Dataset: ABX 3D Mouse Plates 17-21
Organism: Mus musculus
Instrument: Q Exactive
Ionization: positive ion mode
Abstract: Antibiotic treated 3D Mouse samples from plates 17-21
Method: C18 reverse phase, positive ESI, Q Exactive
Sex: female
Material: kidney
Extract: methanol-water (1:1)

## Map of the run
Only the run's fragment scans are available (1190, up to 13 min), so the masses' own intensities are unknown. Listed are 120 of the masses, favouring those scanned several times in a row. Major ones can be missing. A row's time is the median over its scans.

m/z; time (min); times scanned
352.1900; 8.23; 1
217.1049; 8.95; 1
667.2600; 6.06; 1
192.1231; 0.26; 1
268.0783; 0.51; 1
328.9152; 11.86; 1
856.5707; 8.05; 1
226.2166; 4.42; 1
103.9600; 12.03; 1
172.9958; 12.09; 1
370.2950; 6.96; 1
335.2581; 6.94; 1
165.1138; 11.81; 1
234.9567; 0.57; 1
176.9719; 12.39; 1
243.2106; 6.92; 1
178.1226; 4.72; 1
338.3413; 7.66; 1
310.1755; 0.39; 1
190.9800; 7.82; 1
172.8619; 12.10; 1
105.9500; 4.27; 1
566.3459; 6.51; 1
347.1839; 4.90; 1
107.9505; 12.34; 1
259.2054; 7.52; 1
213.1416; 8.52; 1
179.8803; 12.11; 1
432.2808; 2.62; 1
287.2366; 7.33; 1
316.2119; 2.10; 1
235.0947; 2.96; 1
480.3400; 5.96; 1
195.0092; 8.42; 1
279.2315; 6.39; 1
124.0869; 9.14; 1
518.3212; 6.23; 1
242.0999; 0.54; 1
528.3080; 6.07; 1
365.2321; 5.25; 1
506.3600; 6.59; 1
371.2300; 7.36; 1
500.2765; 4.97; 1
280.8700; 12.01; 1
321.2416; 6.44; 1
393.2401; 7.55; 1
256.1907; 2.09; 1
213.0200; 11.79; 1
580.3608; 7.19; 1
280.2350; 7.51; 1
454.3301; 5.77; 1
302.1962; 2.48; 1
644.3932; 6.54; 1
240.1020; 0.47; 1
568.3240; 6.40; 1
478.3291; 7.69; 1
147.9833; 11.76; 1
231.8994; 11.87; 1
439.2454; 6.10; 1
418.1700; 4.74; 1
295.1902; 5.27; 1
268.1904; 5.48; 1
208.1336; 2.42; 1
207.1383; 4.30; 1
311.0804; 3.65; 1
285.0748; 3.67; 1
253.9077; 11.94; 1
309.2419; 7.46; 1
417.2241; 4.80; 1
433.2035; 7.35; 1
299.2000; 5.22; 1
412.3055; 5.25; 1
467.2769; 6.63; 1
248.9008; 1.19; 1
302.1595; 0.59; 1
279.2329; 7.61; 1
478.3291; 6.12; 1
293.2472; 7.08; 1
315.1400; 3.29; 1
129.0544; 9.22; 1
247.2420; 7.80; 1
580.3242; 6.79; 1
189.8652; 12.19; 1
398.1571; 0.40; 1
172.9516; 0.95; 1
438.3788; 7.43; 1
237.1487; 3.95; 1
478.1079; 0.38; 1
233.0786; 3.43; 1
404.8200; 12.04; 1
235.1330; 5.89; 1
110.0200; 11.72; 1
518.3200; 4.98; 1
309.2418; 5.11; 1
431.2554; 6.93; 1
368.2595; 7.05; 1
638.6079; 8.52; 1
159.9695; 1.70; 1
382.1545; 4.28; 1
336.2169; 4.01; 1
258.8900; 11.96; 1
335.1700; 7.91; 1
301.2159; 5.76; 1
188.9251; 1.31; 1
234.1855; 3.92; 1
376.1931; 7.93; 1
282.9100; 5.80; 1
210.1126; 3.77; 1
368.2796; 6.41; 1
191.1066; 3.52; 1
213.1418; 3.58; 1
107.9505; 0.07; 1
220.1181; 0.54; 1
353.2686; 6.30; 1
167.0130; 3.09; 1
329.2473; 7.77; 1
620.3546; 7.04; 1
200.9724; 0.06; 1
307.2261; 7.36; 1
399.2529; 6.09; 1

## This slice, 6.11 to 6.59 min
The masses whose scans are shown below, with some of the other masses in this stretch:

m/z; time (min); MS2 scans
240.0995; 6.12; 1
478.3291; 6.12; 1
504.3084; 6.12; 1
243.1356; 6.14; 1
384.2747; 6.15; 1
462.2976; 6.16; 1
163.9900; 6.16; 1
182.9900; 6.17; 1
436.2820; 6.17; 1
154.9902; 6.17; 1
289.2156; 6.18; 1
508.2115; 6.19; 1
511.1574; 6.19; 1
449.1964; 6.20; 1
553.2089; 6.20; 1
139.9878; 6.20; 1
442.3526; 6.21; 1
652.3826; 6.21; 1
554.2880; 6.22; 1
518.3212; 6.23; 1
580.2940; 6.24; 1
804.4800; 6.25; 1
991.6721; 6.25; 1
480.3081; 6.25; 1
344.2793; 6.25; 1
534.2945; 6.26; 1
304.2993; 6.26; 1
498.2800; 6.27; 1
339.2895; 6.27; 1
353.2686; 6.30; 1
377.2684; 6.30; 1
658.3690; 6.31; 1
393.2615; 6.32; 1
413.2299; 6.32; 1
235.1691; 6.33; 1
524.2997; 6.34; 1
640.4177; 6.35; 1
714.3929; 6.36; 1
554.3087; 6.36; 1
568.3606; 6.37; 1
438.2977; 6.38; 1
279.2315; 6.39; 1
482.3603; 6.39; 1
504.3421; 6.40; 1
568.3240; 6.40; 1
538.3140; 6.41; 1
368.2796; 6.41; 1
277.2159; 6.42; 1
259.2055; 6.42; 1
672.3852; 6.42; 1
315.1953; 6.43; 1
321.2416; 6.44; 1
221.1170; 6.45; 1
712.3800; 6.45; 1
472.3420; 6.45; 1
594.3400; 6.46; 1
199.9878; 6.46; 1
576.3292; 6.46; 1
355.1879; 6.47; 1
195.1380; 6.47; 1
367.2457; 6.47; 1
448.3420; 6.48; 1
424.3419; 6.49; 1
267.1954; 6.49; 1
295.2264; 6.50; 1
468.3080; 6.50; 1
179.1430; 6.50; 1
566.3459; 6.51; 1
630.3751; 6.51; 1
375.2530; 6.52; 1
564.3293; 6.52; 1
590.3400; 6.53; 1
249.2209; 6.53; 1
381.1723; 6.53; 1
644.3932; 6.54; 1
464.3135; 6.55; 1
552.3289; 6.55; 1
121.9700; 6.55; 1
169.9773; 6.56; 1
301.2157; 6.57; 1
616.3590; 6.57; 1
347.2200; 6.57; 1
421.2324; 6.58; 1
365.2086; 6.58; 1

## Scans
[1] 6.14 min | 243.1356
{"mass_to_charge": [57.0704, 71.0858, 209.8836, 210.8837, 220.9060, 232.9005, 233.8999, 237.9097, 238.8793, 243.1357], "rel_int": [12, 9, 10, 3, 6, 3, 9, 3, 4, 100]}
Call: Ion formula C14H20NaO2+; adduct and structure open. This ion alone may not settle the call.

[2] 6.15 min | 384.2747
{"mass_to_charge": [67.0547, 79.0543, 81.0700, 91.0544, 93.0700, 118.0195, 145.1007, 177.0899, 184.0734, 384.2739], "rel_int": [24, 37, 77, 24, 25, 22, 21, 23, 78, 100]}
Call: By mass alone: 145.1007 C11H13+, 93.0700 C7H9+, 91.0544 C7H7+, 81.0700 C6H9+, 79.0543 C6H7+, 67.0547 C5H7+. Commonly read as 91.0544 (benzyl or tropylium), though other structures fit.

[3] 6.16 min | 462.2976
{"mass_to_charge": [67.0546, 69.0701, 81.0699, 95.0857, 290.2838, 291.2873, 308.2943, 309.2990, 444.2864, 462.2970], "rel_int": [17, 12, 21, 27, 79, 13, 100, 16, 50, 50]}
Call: Probably LPE O-18:3, C23H44NO6P, as [M+H]+.
Assigned peaks:
  67.0546 C5H7+
  69.0701 C5H9+
  81.0699 C6H9+
  95.0857 C7H11+
  290.2838 C20H36N+ (C3H9O6P lost)
  308.2943 C20H38NO+ (C3H7O5P lost)
  444.2864 C23H43NO5P+ (H2O lost)
  462.2970 precursor

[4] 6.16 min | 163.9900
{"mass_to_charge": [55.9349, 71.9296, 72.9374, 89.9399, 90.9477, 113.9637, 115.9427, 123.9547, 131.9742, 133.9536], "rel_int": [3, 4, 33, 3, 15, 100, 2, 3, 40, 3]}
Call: Likely inorganic or metal-containing ion.

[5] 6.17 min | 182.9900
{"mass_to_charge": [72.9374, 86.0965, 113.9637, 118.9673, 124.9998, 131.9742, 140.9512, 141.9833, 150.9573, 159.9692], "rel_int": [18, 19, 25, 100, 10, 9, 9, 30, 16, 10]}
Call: Likely inorganic or metal-containing ion.

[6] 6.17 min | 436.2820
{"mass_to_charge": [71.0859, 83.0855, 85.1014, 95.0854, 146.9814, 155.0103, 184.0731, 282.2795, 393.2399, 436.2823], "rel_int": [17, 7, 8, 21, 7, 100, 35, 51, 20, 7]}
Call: Probably LPE 16:0, C21H44NO7P, as [M+H-H2O]+.
Assigned peaks:
  71.0859 C5H11+
  83.0855 C6H11+
  85.1014 C6H13+
  95.0854 C7H11+
  155.0103 C3H8O5P+
  184.0731 C5H15NO4P+
  282.2795 C18H36NO+ (C3H7O5P lost)
  393.2399 C19H38O6P+ (C2H5N lost)
  436.2823 precursor

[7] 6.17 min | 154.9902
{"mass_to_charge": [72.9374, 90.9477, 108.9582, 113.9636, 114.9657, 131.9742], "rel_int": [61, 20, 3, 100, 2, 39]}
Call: Likely inorganic or metal-containing ion.

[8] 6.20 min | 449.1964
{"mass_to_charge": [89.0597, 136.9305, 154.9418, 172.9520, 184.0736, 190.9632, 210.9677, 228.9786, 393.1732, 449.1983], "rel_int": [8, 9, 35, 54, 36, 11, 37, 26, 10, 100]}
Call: By mass alone: 89.0597 C4H9O2+. Commonly read as 89.0597 (polyethylene glycol unit), though other structures fit.

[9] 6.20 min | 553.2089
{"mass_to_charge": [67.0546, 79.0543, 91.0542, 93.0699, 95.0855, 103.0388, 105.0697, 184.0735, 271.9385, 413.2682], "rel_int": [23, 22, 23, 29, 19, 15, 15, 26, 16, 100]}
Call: By mass alone: 105.0697 C8H9+, 103.0388 C4H7O3+, 95.0855 C7H11+, 93.0699 C7H9+, 91.0542 C7H7+, 79.0543 C6H7+, 67.0546 C5H7+. Commonly read as 91.0542 (benzyl or tropylium), though other structures fit.

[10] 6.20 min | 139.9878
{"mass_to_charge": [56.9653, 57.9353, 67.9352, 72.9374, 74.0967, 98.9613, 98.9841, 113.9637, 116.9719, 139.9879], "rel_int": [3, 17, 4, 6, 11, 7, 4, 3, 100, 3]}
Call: Likely inorganic or metal-containing ion.

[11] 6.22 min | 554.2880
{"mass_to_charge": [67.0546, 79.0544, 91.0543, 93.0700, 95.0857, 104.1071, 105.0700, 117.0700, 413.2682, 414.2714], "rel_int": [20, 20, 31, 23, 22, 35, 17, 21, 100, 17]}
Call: Tentative composition C28H45NO8P+. This ion alone may not settle the call.
Assigned peaks:
  67.0546 C5H7+
  79.0544 C6H7+
  91.0543 C7H7+
  93.0700 C7H9+
  95.0857 C7H11+
  104.1071 C5H14NO+
  105.0700 C8H9+
  117.0700 C9H9+
  413.2682 C26H37O4+ (C2H8NO4P lost)

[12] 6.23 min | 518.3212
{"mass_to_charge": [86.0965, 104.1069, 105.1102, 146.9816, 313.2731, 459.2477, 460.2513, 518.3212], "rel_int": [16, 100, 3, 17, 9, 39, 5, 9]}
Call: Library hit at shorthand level: LPC 16:0 | C24H50NO7P | [M+Na]+. The spectrum gives chain length, not branching or attachment site.
Assigned peaks:
  86.0965 C5H12N+
  104.1069 C5H14NO+
  146.9816 C2H5NaO4P+
  313.2731 C19H37O3+
  459.2477 C21H41NaO7P+ (C3H9N lost)
  518.3212 precursor

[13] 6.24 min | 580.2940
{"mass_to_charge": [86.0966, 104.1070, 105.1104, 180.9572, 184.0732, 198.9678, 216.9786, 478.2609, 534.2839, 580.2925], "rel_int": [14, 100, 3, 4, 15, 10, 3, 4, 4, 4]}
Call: By mass alone: 104.1070 C5H14NO+, 86.0966 C5H12N+. Commonly read as 104.1070 (choline), though other structures fit.

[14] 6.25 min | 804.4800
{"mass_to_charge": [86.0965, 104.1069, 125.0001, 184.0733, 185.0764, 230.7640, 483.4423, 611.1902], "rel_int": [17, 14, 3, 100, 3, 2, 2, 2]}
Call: By mass alone: 104.1069 C5H14NO+, 86.0965 C5H12N+.

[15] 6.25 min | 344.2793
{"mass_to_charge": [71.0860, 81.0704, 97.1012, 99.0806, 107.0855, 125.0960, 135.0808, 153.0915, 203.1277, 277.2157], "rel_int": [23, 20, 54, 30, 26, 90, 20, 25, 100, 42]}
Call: C19H38NO4+; most likely C19H34O4 as [M+NH4]+. No structure assigned. Likely class: Fatty Acyls.
Assigned peaks:
  71.0860 C5H11+
  81.0704 C6H9+
  97.1012 C7H13+
  99.0806 C6H11O+
  107.0855 C8H11+
  125.0960 C8H13O+
  135.0808 C9H11O+
  153.0915 C9H13O2+
  203.1277 C10H19O4+ (C9H19N lost)
  277.2157 C18H29O2+

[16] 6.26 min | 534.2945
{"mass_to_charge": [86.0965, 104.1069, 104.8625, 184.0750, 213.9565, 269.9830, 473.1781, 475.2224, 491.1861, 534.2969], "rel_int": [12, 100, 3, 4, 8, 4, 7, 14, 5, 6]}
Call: Appears at about the same time as scan 12, and together they fit one molecule, C24H50NO7P, as [M+Na]+ there and [M+K]+ here. Probably LPC 16:0, C24H50NO7P, as [M+K]+.
Assigned peaks:
  86.0965 C5H12N+
  104.1069 C5H14NO+
  475.2224 C21H41KO7P+ (C3H9N lost)
  534.2969 precursor

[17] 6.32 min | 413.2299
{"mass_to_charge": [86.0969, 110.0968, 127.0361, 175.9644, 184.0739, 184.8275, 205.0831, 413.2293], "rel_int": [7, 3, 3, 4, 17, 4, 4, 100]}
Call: By mass alone: 110.0968 C7H12N+, 86.0969 C5H12N+.

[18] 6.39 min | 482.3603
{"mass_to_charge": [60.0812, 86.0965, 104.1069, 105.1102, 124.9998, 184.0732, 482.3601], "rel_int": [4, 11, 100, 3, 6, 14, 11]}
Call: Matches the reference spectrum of LPC O-16:0: C24H52NO6P, ion [M+H]+. Compound class: ether lysophosphatidylcholine.
Assigned peaks:
  60.0812 C3H10N+
  86.0965 C5H12N+
  104.1069 C5H14NO+
  124.9998 C2H6O4P+
  184.0732 C5H15NO4P+
  482.3601 precursor

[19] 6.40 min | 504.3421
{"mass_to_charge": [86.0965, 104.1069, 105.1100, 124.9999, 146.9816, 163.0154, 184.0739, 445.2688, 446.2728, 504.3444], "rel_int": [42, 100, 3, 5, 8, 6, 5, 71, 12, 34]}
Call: Comes out with scan 18, and together they fit one molecule, C24H52NO6P, as [M+H]+ there and [M+Na]+ here. A weak lead: LPC O-16:0, C24H52NO6P, [M+Na]+.
Assigned peaks:
  86.0965 C5H12N+
  104.1069 C5H14NO+
  146.9816 C2H5NaO4P+
  445.2688 C21H43NaO6P+ (C3H9N lost)
  504.3444 precursor

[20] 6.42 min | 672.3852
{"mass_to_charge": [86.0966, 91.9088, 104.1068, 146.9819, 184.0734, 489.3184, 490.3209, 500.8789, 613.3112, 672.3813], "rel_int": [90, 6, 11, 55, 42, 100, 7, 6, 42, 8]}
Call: Probably PC 24:2;O2, C32H60NO10P, as [M+Na]+.
Assigned peaks:
  86.0966 C5H12N+
  104.1068 C5H14NO+
  146.9819 C2H5NaO4P+
  613.3112 C29H51NaO10P+ (C3H9N lost)
  672.3813 precursor

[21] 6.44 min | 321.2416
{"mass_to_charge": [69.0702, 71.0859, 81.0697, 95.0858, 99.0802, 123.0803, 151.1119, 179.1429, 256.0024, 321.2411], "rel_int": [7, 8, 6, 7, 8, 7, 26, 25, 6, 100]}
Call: By mass alone: 151.1119 C10H15O+, 123.0803 C8H11O+, 95.0858 C7H11+, 81.0697 C6H9+, 71.0859 C5H11+, 69.0702 C5H9+.

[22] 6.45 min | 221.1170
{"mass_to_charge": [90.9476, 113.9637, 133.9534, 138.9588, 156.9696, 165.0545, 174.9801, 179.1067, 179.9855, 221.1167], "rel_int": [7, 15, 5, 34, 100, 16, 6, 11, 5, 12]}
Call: C13H17O3+; most likely C13H16O3 as [M+H]+. No structure assigned. Much of the strong signal is not assigned to this ion.

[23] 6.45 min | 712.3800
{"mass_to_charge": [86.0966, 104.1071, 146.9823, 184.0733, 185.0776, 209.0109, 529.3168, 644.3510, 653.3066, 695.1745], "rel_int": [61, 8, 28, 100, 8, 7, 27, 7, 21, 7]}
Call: Mass differences fit C3H9N to 653.3066. By mass alone: 104.1071 C5H14NO+, 86.0966 C5H12N+.

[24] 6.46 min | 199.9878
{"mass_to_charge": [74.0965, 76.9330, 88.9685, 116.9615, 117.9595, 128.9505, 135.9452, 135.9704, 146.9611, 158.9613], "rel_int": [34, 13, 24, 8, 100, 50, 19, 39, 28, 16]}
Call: Likely inorganic or metal-containing ion.

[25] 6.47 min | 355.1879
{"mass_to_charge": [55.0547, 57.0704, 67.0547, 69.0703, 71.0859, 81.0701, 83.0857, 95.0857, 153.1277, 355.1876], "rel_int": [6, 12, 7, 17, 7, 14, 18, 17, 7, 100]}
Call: C20H28NaO4+; most likely C20H28O4 as [M+Na]+. No structure assigned.
Assigned peaks:
  55.0547 C4H7+
  57.0704 C4H9+
  67.0547 C5H7+
  69.0703 C5H9+
  71.0859 C5H11+
  81.0701 C6H9+
  83.0857 C6H11+
  95.0857 C7H11+
  153.1277 C10H17O+
  355.1876 precursor

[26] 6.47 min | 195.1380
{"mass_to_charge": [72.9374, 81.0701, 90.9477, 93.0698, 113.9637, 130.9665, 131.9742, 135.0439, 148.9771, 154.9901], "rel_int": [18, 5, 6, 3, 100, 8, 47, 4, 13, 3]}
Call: C12H19O2+; most likely C12H18O2 as [M+H]+. No structure assigned. Much of the strong signal is not assigned to this ion.

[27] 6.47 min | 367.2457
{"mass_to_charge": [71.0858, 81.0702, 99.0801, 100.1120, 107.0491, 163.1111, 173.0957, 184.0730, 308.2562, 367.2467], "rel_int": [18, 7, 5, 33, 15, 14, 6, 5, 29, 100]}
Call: Tentative composition C21H35O5+. A better scan would help confirm this.
Assigned peaks:
  71.0858 C5H11+
  81.0702 C6H9+
  99.0801 C6H11O+
  107.0491 C7H7O+
  163.1111 C11H15O+
  173.0957 C12H13O+
  367.2467 precursor

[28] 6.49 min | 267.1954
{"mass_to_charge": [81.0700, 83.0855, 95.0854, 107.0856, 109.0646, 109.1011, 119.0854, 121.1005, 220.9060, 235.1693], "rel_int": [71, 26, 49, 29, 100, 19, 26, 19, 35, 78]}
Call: A weak lead: FA 15:3;O methyl ester, C16H26O3, [M+H]+.
Assigned peaks:
  81.0700 C6H9+ (C10H18O3 lost)
  83.0855 C6H11+ (C10H16O3 lost)
  95.0854 C7H11+ (C9H16O3 lost)
  107.0856 C8H11+ (C8H16O3 lost)
  109.0646 C7H9O+ (C9H18O2 lost)
  109.1011 C8H13+ (C8H14O3 lost)
  119.0854 C9H11+ (C7H16O3 lost)
  121.1005 C9H13+ (C7H14O3 lost)
  235.1693 C15H23O2+ (CH4O lost)

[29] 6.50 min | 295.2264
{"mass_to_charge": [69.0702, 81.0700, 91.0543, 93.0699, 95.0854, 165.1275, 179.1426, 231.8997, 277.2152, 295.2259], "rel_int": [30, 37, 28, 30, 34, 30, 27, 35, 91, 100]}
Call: C18H31O3+; most likely C18H30O3 as [M+H]+. No structure assigned.
Assigned peaks:
  69.0702 C5H9+
  81.0700 C6H9+
  91.0543 C7H7+
  93.0699 C7H9+
  95.0854 C7H11+
  165.1275 C11H17O+ (C7H14O2 lost)
  179.1426 C12H19O+ (C6H12O2 lost)
  277.2152 C18H29O2+ (H2O lost)
  295.2259 precursor

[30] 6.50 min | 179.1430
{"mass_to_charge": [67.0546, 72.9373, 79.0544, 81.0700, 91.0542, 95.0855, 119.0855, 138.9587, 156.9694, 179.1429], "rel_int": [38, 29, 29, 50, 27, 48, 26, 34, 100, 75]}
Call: Ion formula C12H19O+; adduct and structure open.
Assigned peaks:
  67.0546 C5H7+ (C7H12O lost)
  79.0544 C6H7+ (C6H12O lost)
  81.0700 C6H9+ (C6H10O lost)
  91.0542 C7H7+ (C5H12O lost)
  95.0855 C7H11+ (C5H8O lost)
  119.0855 C9H11+ (C3H8O lost)
  179.1429 precursor

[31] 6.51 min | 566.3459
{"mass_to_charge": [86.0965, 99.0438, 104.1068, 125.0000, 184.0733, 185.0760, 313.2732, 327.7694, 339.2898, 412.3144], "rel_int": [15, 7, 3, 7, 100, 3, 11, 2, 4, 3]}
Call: A weak lead: PE 22:1;O, C27H52NO9P, [M+H]+. A better scan would help confirm this.
Assigned peaks:
  86.0965 C5H12N+
  99.0438 C5H7O2+
  125.0000 C2H6O4P+
  184.0733 C5H15NO4P+
  313.2732 C19H37O3+
  339.2898 C21H39O3+

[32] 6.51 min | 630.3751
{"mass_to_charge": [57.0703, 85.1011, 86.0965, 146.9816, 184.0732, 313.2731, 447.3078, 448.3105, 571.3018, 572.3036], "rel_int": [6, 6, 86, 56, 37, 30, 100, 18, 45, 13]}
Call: A weak lead: PC 22:1;O, C30H58NO9P, [M+Na]+.
Assigned peaks:
  57.0703 C4H9+
  85.1011 C6H13+
  86.0965 C5H12N+
  146.9816 C2H5NaO4P+
  313.2731 C19H37O3+
  447.3078 C25H44NaO5+ (C5H14NO4P lost)
  571.3018 C27H49NaO9P+ (C3H9N lost)

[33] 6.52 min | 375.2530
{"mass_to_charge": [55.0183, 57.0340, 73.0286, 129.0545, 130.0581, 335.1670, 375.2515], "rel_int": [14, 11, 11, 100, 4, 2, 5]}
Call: A weak lead: MG 20:5;O, C23H36O5, [M+H-H2O]+. A better scan would help confirm this.
Assigned peaks:
  55.0183 C3H3O+
  57.0340 C3H5O+
  73.0286 C3H5O2+
  129.0545 C6H9O3+
  375.2515 precursor

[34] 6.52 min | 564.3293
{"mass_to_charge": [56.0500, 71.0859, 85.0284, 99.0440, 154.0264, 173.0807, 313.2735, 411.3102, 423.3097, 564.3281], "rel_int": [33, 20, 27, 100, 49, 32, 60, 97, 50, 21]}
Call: A weak lead: PE 22:2;O, C27H50NO9P, [M+H]+. A better scan would help confirm this.
Assigned peaks:
  56.0500 C3H6N+
  71.0859 C5H11+
  85.0284 C4H5O2+
  99.0440 C5H7O2+
  154.0264 C3H9NO4P+
  173.0807 C8H13O4+
  313.2735 C19H37O3+
  411.3102 C24H43O5+ (C3H8NO4P lost)
  423.3097 C25H43O5+ (C2H8NO4P lost)
  564.3281 precursor

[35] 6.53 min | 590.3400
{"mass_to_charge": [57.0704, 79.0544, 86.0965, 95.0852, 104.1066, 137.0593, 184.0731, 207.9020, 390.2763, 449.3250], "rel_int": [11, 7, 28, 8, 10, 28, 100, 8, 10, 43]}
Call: By mass alone: 104.1066 C5H14NO+, 95.0852 C7H11+, 86.0965 C5H12N+, 79.0544 C6H7+, 57.0704 C4H9+.

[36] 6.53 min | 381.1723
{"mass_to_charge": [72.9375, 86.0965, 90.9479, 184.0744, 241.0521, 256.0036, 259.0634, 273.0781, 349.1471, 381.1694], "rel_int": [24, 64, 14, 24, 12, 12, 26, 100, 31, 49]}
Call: Probably not a sample metabolite as such: iron adduct ion, FeC17H31N3O3+.

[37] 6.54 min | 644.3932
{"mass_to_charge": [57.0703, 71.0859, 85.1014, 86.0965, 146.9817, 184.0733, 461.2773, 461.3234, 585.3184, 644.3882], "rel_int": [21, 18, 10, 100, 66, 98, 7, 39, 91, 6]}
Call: Tentative composition C31H60NNaO9P+.
Assigned peaks:
  57.0703 C4H9+
  71.0859 C5H11+
  85.1014 C6H13+
  86.0965 C5H12N+
  146.9817 C2H5NaO4P+
  461.3234 C26H46NaO5+ (C5H14NO4P lost)
  585.3184 C28H51NaO9P+ (C3H9N lost)
  644.3882 precursor

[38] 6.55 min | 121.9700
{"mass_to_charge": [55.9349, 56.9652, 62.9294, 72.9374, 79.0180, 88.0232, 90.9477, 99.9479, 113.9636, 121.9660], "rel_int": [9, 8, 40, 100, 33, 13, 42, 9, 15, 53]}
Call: Likely inorganic or metal-containing ion.

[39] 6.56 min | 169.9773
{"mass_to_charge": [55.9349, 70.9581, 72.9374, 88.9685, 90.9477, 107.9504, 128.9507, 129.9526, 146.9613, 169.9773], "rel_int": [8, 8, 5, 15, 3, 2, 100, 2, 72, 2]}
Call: Likely inorganic or metal-containing ion.

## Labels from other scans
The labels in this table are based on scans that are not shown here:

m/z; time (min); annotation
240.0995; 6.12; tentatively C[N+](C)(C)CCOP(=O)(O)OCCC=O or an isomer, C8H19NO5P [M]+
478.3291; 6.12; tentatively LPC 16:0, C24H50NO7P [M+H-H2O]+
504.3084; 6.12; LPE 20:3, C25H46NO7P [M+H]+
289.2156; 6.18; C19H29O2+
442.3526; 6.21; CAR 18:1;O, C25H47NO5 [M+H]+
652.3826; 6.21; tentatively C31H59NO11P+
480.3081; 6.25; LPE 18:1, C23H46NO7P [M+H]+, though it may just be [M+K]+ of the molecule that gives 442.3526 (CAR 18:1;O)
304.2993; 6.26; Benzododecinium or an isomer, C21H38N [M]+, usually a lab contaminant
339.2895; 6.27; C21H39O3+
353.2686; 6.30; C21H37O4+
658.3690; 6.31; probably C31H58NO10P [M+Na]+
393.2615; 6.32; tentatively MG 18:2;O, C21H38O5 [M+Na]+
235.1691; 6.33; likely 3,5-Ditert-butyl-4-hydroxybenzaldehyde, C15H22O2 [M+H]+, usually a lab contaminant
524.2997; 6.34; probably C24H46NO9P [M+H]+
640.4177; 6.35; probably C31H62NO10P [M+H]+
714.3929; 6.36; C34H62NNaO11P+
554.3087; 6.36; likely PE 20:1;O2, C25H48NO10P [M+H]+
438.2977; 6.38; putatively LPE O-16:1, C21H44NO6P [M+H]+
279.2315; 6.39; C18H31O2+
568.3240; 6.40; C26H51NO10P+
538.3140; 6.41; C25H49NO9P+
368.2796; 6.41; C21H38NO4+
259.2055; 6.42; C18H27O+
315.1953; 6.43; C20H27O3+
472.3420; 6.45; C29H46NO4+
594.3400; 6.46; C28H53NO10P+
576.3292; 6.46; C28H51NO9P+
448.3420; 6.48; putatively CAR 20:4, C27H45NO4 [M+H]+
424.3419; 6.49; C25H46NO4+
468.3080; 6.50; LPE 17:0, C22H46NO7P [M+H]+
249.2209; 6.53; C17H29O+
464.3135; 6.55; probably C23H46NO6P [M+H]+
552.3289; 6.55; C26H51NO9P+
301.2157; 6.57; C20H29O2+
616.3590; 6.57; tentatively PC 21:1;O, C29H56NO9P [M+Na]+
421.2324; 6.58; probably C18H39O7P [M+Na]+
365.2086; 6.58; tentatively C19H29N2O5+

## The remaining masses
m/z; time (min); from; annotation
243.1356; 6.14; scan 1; probably C14H20NaO2+
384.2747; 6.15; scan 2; not assigned
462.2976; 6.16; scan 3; likely LPE O-18:3, C23H44NO6P [M+H]+
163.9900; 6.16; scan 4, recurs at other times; probably an inorganic or metal-containing ion (perhaps background, or a peak's tail)
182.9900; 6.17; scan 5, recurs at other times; probably an inorganic or metal-containing ion (perhaps background, or a peak's tail)
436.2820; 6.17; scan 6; likely LPE 16:0, C21H44NO7P [M+H-H2O]+
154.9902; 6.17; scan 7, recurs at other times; probably an inorganic or metal-containing ion (perhaps background, or a peak's tail)
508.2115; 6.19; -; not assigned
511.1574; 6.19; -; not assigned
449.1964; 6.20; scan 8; not assigned
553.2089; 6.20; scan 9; not assigned
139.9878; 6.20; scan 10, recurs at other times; probably an inorganic or metal-containing ion (perhaps background, or a peak's tail)
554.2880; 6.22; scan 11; tentatively C28H45NO8P+
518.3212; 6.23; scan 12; putatively LPC 16:0, C24H50NO7P [M+Na]+
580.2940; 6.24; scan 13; not assigned
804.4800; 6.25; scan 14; not assigned
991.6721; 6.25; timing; probably [2M+H]+ of the molecule that gives 518.3212 (putatively LPC 16:0)
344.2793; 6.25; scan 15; probably C19H34O4 [M+NH4]+
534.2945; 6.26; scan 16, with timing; probably [M+K]+ of the molecule that gives 518.3212 (putatively LPC 16:0)
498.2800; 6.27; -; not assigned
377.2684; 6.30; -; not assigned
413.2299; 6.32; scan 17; not assigned
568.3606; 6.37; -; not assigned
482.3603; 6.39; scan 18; putatively LPC O-16:0, C24H52NO6P [M+H]+
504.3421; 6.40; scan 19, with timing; probably [M+Na]+ of the molecule that gives 482.3603 (putatively LPC O-16:0)
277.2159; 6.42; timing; probably [M+H-H2O]+ of the molecule that gives 295.2264 (C18H30O3)
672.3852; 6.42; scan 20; likely PC 24:2;O2, C32H60NO10P [M+Na]+
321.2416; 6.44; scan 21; not assigned
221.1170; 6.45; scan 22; probably C13H16O3 [M+H]+ (the spectrum may be mixed)
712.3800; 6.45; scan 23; not assigned
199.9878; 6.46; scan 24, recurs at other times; probably an inorganic or metal-containing ion (perhaps background, or a peak's tail)
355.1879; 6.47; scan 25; probably C20H28O4 [M+Na]+
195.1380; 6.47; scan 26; probably C12H18O2 [M+H]+ (the spectrum may be mixed)
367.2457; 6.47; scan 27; tentatively C21H35O5+
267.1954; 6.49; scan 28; tentatively FA 15:3;O methyl ester, C16H26O3 [M+H]+
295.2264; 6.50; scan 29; probably C18H30O3 [M+H]+
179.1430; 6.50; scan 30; C12H19O+
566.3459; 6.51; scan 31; tentatively PE 22:1;O, C27H52NO9P [M+H]+
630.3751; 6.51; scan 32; tentatively PC 22:1;O, C30H58NO9P [M+Na]+
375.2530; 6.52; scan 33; tentatively MG 20:5;O, C23H36O5 [M+H-H2O]+
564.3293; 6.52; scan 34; tentatively PE 22:2;O, C27H50NO9P [M+H]+
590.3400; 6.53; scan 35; not assigned
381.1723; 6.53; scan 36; probably an iron adduct ion
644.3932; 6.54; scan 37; tentatively C31H60NNaO9P+
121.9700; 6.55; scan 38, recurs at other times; probably an inorganic or metal-containing ion (perhaps background, or a peak's tail)
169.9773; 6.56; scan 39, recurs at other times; probably an inorganic or metal-containing ion (perhaps background, or a peak's tail)
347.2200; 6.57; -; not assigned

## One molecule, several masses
- At 6.23 min, 3 masses probably come from one molecule, putatively LPC 16:0 (C24H50NO7P): 518.3212 [M+Na]+, 534.2945 [M+K]+ and 991.6721 [2M+H]+.
- At 6.39 min, 2 masses probably come from one molecule, putatively LPC O-16:0 (C24H52NO6P): 482.3603 [M+H]+ and 504.3421 [M+Na]+.
- At 6.50 min, 2 masses probably come from one molecule, C18H30O3: 295.2264 [M+H]+ and 277.2159 [M+H-H2O]+.